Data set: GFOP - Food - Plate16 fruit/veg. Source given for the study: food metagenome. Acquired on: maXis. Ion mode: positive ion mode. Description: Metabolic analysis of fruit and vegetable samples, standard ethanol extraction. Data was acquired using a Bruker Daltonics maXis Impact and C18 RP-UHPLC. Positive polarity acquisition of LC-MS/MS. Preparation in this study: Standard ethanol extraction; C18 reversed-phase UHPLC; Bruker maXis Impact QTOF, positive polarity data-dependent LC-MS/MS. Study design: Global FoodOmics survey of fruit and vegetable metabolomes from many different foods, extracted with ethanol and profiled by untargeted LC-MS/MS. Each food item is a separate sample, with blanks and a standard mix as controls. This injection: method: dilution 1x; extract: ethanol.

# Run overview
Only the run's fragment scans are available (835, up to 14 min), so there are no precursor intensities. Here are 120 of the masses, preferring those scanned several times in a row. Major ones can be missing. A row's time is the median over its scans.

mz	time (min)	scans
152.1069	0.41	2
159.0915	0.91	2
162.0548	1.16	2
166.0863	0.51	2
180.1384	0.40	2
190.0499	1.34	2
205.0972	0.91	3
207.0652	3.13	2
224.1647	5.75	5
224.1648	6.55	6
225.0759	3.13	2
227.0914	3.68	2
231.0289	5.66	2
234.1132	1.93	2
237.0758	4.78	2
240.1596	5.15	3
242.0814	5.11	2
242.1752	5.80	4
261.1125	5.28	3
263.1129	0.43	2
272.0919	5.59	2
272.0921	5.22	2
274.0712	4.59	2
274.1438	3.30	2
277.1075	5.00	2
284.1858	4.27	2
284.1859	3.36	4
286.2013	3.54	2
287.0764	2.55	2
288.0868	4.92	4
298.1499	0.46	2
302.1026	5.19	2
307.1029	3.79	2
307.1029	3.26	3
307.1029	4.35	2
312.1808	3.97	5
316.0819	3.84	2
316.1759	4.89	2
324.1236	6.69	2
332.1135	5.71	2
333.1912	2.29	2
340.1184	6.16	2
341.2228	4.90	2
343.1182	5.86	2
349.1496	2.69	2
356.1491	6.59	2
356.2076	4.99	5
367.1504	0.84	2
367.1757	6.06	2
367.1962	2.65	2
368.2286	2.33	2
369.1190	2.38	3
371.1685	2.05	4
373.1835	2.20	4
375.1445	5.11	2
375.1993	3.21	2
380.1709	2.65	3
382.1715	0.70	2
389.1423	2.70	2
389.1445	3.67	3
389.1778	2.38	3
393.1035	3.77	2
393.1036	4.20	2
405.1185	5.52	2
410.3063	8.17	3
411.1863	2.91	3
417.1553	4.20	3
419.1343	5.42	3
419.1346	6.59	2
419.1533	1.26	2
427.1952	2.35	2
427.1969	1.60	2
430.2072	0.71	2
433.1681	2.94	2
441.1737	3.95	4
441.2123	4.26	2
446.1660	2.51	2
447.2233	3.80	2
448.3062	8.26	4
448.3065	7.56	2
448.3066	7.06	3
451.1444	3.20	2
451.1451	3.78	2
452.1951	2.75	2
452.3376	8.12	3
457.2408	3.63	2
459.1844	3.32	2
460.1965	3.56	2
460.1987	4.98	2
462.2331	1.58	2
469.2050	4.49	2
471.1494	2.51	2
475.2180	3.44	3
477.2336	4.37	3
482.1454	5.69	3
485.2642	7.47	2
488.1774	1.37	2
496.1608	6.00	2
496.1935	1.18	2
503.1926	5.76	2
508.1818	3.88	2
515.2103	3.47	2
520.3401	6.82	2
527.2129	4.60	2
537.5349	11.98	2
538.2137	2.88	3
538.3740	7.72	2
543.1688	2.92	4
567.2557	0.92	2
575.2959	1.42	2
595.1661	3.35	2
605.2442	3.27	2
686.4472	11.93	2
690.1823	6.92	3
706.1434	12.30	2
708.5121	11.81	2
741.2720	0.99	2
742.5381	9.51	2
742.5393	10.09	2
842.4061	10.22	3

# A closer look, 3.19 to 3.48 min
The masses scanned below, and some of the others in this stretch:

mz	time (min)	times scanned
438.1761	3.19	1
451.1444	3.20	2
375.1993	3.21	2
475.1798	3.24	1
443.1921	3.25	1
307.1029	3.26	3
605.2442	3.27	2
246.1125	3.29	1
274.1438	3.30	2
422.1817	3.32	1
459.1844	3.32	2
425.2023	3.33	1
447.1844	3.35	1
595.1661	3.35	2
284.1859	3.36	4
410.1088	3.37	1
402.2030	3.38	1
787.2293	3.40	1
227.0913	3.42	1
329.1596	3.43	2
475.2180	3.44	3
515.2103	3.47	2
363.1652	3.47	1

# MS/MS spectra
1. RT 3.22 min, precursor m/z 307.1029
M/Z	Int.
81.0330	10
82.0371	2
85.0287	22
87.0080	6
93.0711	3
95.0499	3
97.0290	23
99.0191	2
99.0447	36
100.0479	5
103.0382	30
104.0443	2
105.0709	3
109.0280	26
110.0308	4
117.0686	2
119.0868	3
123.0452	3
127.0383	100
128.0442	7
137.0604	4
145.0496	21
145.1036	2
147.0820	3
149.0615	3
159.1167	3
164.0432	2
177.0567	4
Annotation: Ion formula C12H19O9+; adduct and structure open.
Fragment ions:
- m/z 81.0330 C5H5O+
- m/z 85.0287 C4H5O2+
- m/z 87.0080 C3H3O3+
- m/z 97.0290 C5H5O2+
- m/z 99.0447 C5H7O2+
- m/z 103.0382 C4H7O3+
- m/z 109.0280 C6H5O2+
- m/z 127.0383 C6H7O3+
- m/z 137.0604 C8H9O2+
- m/z 145.0496 C6H9O4+

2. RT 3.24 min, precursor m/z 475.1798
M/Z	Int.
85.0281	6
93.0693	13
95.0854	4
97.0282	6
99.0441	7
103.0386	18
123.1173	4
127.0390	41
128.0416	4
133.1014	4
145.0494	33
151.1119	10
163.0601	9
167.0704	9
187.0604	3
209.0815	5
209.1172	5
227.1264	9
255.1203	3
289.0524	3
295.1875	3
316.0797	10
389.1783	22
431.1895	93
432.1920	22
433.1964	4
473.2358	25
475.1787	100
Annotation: Precursor loses CO2 to 431.1895, C3H2O3 to 389.1783. Fragments with one fitting formula: 167.0704 C9H11O3+, 163.0601 C6H11O5+, 151.1119 C10H15O+, 145.0494 C6H9O4+, 127.0390 C6H7O3+, 103.0386 C4H7O3+, 99.0441 C5H7O2+, 97.0282 C5H5O2+, 93.0693 C7H9+, 85.0281 C4H5O2+. No confident formula. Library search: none.

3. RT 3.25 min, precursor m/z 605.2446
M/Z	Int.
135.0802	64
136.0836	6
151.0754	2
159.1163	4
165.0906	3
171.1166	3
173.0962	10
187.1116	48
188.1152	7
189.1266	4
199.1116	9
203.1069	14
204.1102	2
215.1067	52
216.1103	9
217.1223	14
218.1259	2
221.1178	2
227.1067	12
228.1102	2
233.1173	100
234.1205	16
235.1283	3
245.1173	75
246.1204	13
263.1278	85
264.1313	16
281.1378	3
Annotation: Ion formula C27H41O15+; adduct and structure open.
Fragment ions:
- m/z 135.0802 C9H11O+
- m/z 173.0962 C12H13O+
- m/z 187.1116 C13H15O+
- m/z 189.1266 C13H17O+
- m/z 199.1116 C14H15O+
- m/z 203.1069 C13H15O2+
- m/z 215.1067 C14H15O2+
- m/z 217.1223 C14H17O2+
- m/z 227.1067 C15H15O2+
- m/z 233.1173 C14H17O3+
- m/z 245.1173 C15H17O3+
- m/z 263.1278 C15H19O4+

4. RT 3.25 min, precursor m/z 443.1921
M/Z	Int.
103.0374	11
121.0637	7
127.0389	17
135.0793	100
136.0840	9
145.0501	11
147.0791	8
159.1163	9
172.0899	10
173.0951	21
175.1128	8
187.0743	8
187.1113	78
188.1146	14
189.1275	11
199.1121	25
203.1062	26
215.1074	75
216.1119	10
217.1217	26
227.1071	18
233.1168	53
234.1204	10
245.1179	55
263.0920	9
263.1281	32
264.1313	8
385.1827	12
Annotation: Ion C21H31O10+, likely [M+H]+ of C21H30O10; structure open.
Fragment ions:
- m/z 127.0389 C6H7O3+
- m/z 145.0501 C6H9O4+
- m/z 159.1163 C12H15+
- m/z 173.0951 C12H13O+
- m/z 187.0743 C12H11O2+
- m/z 187.1113 C13H15O+
- m/z 189.1275 C13H17O+
- m/z 199.1121 C14H15O+
- m/z 203.1062 C13H15O2+
- m/z 215.1074 C14H15O2+
- m/z 217.1217 C14H17O2+
- m/z 227.1071 C15H15O2+
- m/z 233.1168 C14H17O3+
- m/z 245.1179 C15H17O3+
- m/z 263.0920 C14H15O5+
- m/z 263.1281 C15H19O4+
Possible structures for C21H30O10 [M+H]+ (probability):
- CC(C=CC1(O)C(C)=CC(=O)CC1(C)COC1OC(CO)C(O)C(O)C1O)=CC(=O)O: 0.08
- CC(C=CC1(O)C(COC2OC(CO)C(O)C(O)C2O)=CC(=O)CC1(C)C)=CC(=O)O: 0.05
- something else: 0.87

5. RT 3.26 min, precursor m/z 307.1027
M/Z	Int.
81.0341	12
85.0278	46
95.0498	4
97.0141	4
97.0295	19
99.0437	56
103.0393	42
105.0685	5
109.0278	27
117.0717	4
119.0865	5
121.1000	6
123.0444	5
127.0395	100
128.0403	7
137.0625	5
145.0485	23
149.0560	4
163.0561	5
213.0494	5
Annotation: Ion formula C12H19O9+; adduct and structure open.
Fragment ions:
- m/z 81.0341 C5H5O+
- m/z 85.0278 C4H5O2+
- m/z 99.0437 C5H7O2+
- m/z 103.0393 C4H7O3+
- m/z 109.0278 C6H5O2+
- m/z 123.0444 C7H7O2+
- m/z 127.0395 C6H7O3+
- m/z 145.0485 C6H9O4+

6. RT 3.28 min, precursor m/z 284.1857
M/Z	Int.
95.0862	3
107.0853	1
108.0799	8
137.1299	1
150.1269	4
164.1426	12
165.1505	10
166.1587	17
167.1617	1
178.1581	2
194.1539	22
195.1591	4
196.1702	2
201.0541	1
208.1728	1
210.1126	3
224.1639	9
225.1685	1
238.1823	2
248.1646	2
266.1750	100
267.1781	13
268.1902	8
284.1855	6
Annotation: Ion formula C15H26NO4+; adduct and structure open.
Fragment ions:
- m/z 108.0799 C7H10N+
- m/z 150.1269 C10H16N+
- m/z 164.1426 C11H18N+
- m/z 166.1587 C11H20N+
- m/z 194.1539 C12H20NO+ loss of C3H6O3
- m/z 224.1639 C13H22NO2+ loss of C2H4O2
- m/z 266.1750 C15H24NO3+ loss of H2O
- m/z 284.1855 C15H26NO4+ precursor

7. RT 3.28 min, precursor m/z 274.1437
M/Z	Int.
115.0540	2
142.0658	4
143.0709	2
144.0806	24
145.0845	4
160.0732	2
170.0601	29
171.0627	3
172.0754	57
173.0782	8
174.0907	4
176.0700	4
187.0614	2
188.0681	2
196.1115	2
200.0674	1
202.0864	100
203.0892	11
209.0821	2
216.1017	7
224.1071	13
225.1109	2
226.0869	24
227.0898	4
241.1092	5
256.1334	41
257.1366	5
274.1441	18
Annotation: Ion C16H20NO3+, likely [M+H]+ of C16H19NO3; structure open.
Fragment ions:
- m/z 142.0658 C10H8N+
- m/z 144.0806 C10H10N+
- m/z 170.0601 C11H8NO+
- m/z 172.0754 C11H10NO+
- m/z 174.0907 C11H12NO+
- m/z 202.0864 C12H12NO2+ loss of C4H8O
- m/z 216.1017 C13H14NO2+ loss of C3H6O
- m/z 224.1071 C15H14NO+
- m/z 226.0869 C14H12NO2+
- m/z 256.1334 C16H18NO2+ loss of H2O
- m/z 274.1441 C16H20NO3+ precursor
Possible structures (probability):
- COc1c(CC2OC2(C)C)c(=O)n(C)c2ccccc12 as [M+H]+: 0.14
- Edulinine, COc1c(CC(O)C(C)(C)O)c(=O)n(C)c2ccccc12 as [M+H-H2O]+: 0.11
- Orijanone, COc1c(CC(=O)C(C)C)c(=O)n(C)c2ccccc12 as [M+H]+: 0.11
- COc1c2c(nc3c(C)cccc13)OC(C(C)(C)O)C2 as [M+H]+ (in silico): 0.06
- something else: 0.58

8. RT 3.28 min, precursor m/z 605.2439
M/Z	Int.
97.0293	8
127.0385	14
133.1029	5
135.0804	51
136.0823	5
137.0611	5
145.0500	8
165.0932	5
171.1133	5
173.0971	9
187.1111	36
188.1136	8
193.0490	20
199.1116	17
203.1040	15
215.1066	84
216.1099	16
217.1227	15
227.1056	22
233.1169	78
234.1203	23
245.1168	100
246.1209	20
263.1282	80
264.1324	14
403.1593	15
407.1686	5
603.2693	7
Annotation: Ion C27H41O15+, likely [M+H]+ of C27H40O15; structure open.
Fragment ions:
- m/z 97.0293 C5H5O2+
- m/z 127.0385 C6H7O3+
- m/z 135.0804 C9H11O+
- m/z 145.0500 C6H9O4+
- m/z 187.1111 C13H15O+
- m/z 193.0490 C10H9O4+
- m/z 199.1116 C14H15O+
- m/z 215.1066 C14H15O2+
- m/z 217.1227 C14H17O2+
- m/z 227.1056 C15H15O2+
- m/z 233.1169 C14H17O3+
- m/z 245.1168 C15H17O3+
- m/z 263.1282 C15H19O4+
- m/z 403.1593 C18H27O10+
- m/z 407.1686 C21H27O8+

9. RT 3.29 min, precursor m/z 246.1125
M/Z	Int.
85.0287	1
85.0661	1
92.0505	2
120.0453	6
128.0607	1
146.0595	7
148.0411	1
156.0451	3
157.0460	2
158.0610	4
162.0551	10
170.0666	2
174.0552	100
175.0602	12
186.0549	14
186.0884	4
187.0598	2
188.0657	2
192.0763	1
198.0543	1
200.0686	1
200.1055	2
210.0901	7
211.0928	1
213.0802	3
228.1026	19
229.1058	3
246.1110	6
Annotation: Ion formula C14H16NO3+; adduct and structure open.
Fragment ions:
- m/z 146.0595 C9H8NO+
- m/z 162.0551 C9H8NO2+ loss of C5H8O
- m/z 174.0552 C10H8NO2+ loss of C4H8O
- m/z 186.0549 C11H8NO2+ loss of C3H8O
- m/z 228.1026 C14H14NO2+ loss of H2O
- m/z 246.1110 C14H16NO3+ precursor

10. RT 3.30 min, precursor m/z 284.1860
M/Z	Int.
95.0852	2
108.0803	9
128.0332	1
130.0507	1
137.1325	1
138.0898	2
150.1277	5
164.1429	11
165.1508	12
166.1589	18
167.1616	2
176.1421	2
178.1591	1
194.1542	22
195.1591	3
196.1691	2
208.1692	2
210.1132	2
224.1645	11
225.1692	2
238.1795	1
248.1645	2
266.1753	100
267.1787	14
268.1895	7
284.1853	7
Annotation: Ion formula C15H26NO4+; adduct and structure open.
Fragment ions:
- m/z 108.0803 C7H10N+
- m/z 150.1277 C10H16N+
- m/z 164.1429 C11H18N+
- m/z 166.1589 C11H20N+
- m/z 194.1542 C12H20NO+ loss of C3H6O3
- m/z 224.1645 C13H22NO2+ loss of C2H4O2
- m/z 266.1753 C15H24NO3+ loss of H2O
- m/z 284.1853 C15H26NO4+ precursor

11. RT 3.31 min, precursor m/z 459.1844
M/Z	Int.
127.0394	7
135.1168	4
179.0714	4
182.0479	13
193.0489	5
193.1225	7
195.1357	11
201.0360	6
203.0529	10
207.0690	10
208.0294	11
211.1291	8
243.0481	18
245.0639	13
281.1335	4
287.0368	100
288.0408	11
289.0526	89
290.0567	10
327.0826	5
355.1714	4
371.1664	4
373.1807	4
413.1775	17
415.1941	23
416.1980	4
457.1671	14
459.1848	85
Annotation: Ion C19H32NaO11+, likely [M+Na]+ of C19H32O11; structure open.
Fragment ions:
- m/z 127.0394 C6H7O3+
- m/z 193.0489 C10H9O4+
- m/z 193.1225 C12H17O2+
- m/z 195.1357 C10H20NaO2+
- m/z 201.0360 C6H10NaO6+
- m/z 203.0529 C6H12NaO6+
- m/z 243.0481 C8H12NaO7+
- m/z 245.0639 C8H14NaO7+
- m/z 287.0368 C9H12NaO9+
- m/z 289.0526 C9H14NaO9+
- m/z 355.1714 C16H28NaO7+
- m/z 413.1775 C18H30NaO9+ loss of CH2O2
- m/z 415.1941 C18H32NaO9+ loss of CO2
- m/z 459.1848 C19H32NaO11+ precursor

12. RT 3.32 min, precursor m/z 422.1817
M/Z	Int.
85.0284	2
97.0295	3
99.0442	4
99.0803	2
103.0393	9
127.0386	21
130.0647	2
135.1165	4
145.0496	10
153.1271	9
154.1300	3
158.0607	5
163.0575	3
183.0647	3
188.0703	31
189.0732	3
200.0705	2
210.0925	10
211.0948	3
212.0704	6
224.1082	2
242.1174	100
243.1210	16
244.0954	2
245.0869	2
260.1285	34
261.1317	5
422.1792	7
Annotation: Ion C21H28NO8+, likely [M+H]+ of C21H27NO8; structure open.
Fragment ions:
- m/z 103.0393 C4H7O3+
- m/z 127.0386 C6H7O3+
- m/z 135.1165 C10H15+
- m/z 145.0496 C6H9O4+
- m/z 153.1271 C10H17O+
- m/z 158.0607 C10H8NO+
- m/z 188.0703 C11H10NO2+
- m/z 212.0704 C13H10NO2+
- m/z 242.1174 C15H16NO2+
- m/z 260.1285 C15H18NO3+
- m/z 422.1792 C21H28NO8+ precursor
Possible structures for C21H27NO8 [M+H]+ (probability):
- COc1c2c(nc3ccccc13)OC(C)(C)C(OC1OC(CO)C(O)C(O)C1O)C2 (in silico): 0.12
- something else: 0.88

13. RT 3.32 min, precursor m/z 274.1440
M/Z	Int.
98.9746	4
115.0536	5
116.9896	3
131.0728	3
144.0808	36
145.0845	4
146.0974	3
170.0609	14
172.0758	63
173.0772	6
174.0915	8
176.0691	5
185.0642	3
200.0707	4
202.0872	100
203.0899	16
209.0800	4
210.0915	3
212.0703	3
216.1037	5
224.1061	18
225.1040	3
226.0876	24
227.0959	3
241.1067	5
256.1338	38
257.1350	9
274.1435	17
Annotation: Ion formula probably C16H20NO3+. The call may need more than this one scan.
Fragment ions:
- m/z 115.0536 C9H7+
- m/z 144.0808 C10H10N+
- m/z 172.0758 C11H10NO+
- m/z 174.0915 C11H12NO+
- m/z 200.0707 C12H10NO2+ loss of C4H10O
- m/z 224.1061 C15H14NO+
- m/z 256.1338 C16H18NO2+ loss of H2O
- m/z 274.1435 C16H20NO3+ precursor

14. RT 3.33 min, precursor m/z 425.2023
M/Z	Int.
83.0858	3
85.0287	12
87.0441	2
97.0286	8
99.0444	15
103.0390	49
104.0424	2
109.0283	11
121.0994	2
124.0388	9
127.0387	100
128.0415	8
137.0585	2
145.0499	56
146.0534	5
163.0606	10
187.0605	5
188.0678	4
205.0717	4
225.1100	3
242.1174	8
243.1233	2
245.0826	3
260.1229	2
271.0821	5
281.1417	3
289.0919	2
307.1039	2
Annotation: Ion C18H33O11+, likely [M+H]+ of C18H32O11; structure open. Class: Saccharolipids.
Fragment ions:
- m/z 85.0287 C4H5O2+
- m/z 97.0286 C5H5O2+
- m/z 99.0444 C5H7O2+
- m/z 103.0390 C4H7O3+
- m/z 109.0283 C6H5O2+
- m/z 127.0387 C6H7O3+
- m/z 145.0499 C6H9O4+
- m/z 163.0606 C6H11O5+
- m/z 187.0605 C8H11O5+

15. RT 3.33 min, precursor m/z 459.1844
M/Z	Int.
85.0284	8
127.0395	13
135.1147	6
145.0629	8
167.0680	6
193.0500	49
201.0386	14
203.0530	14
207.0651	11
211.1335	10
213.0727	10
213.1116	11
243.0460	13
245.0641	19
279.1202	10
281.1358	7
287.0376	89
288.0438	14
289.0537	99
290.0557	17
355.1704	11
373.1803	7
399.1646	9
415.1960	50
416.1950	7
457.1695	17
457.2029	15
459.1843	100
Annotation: Ion C19H32NaO11+, likely [M+Na]+ of C19H32O11; structure open.
Fragment ions:
- m/z 85.0284 C4H5O2+
- m/z 127.0395 C6H7O3+
- m/z 145.0629 C8H10NaO+
- m/z 167.0680 C7H12NaO3+
- m/z 193.0500 C10H9O4+
- m/z 201.0386 C8H9O6+
- m/z 203.0530 C6H12NaO6+
- m/z 207.0651 C11H11O4+
- m/z 211.1335 C12H19O3+
- m/z 213.0727 C8H14NaO5+
- m/z 213.1116 C11H17O4+
- m/z 279.1202 C13H20NaO5+
- m/z 281.1358 C13H22NaO5+
- m/z 287.0376 C9H12NaO9+
- m/z 289.0537 C9H14NaO9+
- m/z 399.1646 C19H27O9+
- m/z 459.1843 C19H32NaO11+ precursor

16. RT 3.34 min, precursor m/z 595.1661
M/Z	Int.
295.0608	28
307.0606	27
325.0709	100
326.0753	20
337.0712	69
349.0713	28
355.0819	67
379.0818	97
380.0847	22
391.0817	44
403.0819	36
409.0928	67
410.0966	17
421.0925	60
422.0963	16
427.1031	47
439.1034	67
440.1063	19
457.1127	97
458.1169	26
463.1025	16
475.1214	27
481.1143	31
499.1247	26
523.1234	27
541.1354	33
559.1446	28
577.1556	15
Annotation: Vicenin 2, C27H30O15, [M+H]+, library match (level 2). SMILES c1(C2OC(CO)C(O)C(O)C2O)c(O)c(C2OC(CO)C(O)C(O)C2O)c2oc(-c3ccc(O)cc3)cc(=O)c2c1O Could also be 5,7-dihydroxy-3-(4-hydroxyphenyl)-6,8-bis[3,4,5-trihydroxy-6-(hydroxymethyl)oxan-2-yl]chromen-4-one (O=c1c(-c2ccc(O)cc2)coc2c(C3OC(CO)C(O)C(O)C3O)c(O)c(C3OC(CO)C(O)C(O)C3O)c(O)c12).
Fragment ions:
- m/z 295.0608 C17H11O5+
- m/z 307.0606 C18H11O5+
- m/z 325.0709 C18H13O6+
- m/z 337.0712 C19H13O6+
- m/z 355.0819 C19H15O7+
- m/z 427.1031 C22H19O9+
- m/z 457.1127 C23H21O10+
- m/z 463.1025 C25H19O9+
- m/z 475.1214 C23H23O11+
- m/z 481.1143 C25H21O10+
- m/z 499.1247 C25H23O11+
- m/z 523.1234 C27H23O11+
- m/z 541.1354 C27H25O12+ loss of 3 H2O
- m/z 559.1446 C27H27O13+ loss of 2 H2O
- m/z 577.1556 C27H29O14+ loss of H2O

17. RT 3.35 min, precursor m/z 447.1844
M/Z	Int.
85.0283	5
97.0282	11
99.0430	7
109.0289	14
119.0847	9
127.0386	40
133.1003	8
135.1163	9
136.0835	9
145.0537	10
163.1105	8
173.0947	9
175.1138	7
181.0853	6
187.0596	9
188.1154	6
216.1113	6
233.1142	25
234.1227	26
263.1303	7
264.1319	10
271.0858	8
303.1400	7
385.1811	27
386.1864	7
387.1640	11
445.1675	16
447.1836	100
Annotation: Appears at about the same time as scan 14, and the two masses fit one molecule, C18H32O11, as [M+H]+ there and [M+Na]+ here. Without that clue: Fragments with one fitting formula: 135.1163 C10H15+, 127.0386 C6H7O3+, 109.0289 C6H5O2+, 97.0282 C5H5O2+, 85.0283 C4H5O2+. No confident formula. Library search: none.

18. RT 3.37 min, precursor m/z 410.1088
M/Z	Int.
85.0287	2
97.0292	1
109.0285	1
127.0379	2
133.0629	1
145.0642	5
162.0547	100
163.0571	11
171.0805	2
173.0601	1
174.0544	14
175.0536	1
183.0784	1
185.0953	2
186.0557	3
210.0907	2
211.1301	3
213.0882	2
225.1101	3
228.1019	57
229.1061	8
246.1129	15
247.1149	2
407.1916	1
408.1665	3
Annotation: Ion C18H20NO10+, likely [M+H]+ of C18H19NO10; structure open.
Fragment ions:
- m/z 145.0642 C10H9O+
- m/z 162.0547 C9H8NO2+
- m/z 174.0544 C10H8NO2+
- m/z 228.1019 C14H14NO2+
- m/z 246.1129 C14H16NO3+
Possible structures for C18H19NO10 [M+H]+ (probability):
- O=C(O)CC(=O)OCC1OC(Oc2cccc3ccc(O)nc23)C(O)C(O)C1O (in silico): 0.12
- something else: 0.88

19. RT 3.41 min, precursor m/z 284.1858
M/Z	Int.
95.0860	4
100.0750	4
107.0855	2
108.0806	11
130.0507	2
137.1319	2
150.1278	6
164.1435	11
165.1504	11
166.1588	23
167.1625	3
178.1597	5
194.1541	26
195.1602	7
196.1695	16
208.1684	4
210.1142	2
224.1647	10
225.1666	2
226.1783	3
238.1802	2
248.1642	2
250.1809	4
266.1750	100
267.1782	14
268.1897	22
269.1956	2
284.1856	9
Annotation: Ion formula C15H26NO4+; adduct and structure open.
Fragment ions:
- m/z 95.0860 C7H11+
- m/z 100.0750 C5H10NO+
- m/z 108.0806 C7H10N+
- m/z 150.1278 C10H16N+
- m/z 164.1435 C11H18N+
- m/z 166.1588 C11H20N+
- m/z 178.1597 C12H20N+
- m/z 194.1541 C12H20NO+ loss of C3H6O3
- m/z 196.1695 C12H22NO+ loss of C3H4O3
- m/z 224.1647 C13H22NO2+ loss of C2H4O2
- m/z 266.1750 C15H24NO3+ loss of H2O
- m/z 284.1856 C15H26NO4+ precursor

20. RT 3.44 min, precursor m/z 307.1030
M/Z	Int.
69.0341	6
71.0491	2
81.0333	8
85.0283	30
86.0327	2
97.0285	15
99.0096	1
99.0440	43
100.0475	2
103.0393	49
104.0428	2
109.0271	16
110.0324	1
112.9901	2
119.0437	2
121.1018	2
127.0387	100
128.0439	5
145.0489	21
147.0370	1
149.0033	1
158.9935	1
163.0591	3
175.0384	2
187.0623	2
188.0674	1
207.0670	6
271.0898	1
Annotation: Ion formula C12H19O9+; adduct and structure open.
Fragment ions:
- m/z 69.0341 C4H5O+
- m/z 81.0333 C5H5O+
- m/z 85.0283 C4H5O2+
- m/z 97.0285 C5H5O2+
- m/z 99.0440 C5H7O2+
- m/z 103.0393 C4H7O3+
- m/z 127.0387 C6H7O3+
- m/z 145.0489 C6H9O4+

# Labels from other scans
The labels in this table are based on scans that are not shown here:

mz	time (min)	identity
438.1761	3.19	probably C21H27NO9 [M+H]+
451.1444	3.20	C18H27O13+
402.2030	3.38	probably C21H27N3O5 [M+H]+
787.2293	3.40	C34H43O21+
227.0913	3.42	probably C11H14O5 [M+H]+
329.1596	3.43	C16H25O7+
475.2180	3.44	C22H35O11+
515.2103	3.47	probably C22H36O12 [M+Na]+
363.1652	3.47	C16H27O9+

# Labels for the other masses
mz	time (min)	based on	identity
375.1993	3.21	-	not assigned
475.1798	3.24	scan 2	not assigned
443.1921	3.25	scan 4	probably C21H30O10 [M+H]+
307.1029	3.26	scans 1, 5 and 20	C12H19O9+
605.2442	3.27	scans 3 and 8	probably C27H40O15 [M+H]+
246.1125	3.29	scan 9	C14H16NO3+
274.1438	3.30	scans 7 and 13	probably C16H19NO3 [M+H]+
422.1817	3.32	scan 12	probably C21H27NO8 [M+H]+
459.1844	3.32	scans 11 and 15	probably C19H32O11 [M+Na]+
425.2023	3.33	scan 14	probably C18H32O11 [M+H]+
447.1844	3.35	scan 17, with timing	probably [M+Na]+ of the molecule that gives 425.2023 (C18H32O11)
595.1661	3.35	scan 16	putatively Vicenin 2 or an isomer, C27H30O15 [M+H]+
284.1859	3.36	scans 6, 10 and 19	C15H26NO4+
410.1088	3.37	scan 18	probably C18H19NO10 [M+H]+

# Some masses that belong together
- At 3.33 min, 2 masses probably come from one molecule, C18H32O11: 425.2023 [M+H]+ and 447.1844 [M+Na]+.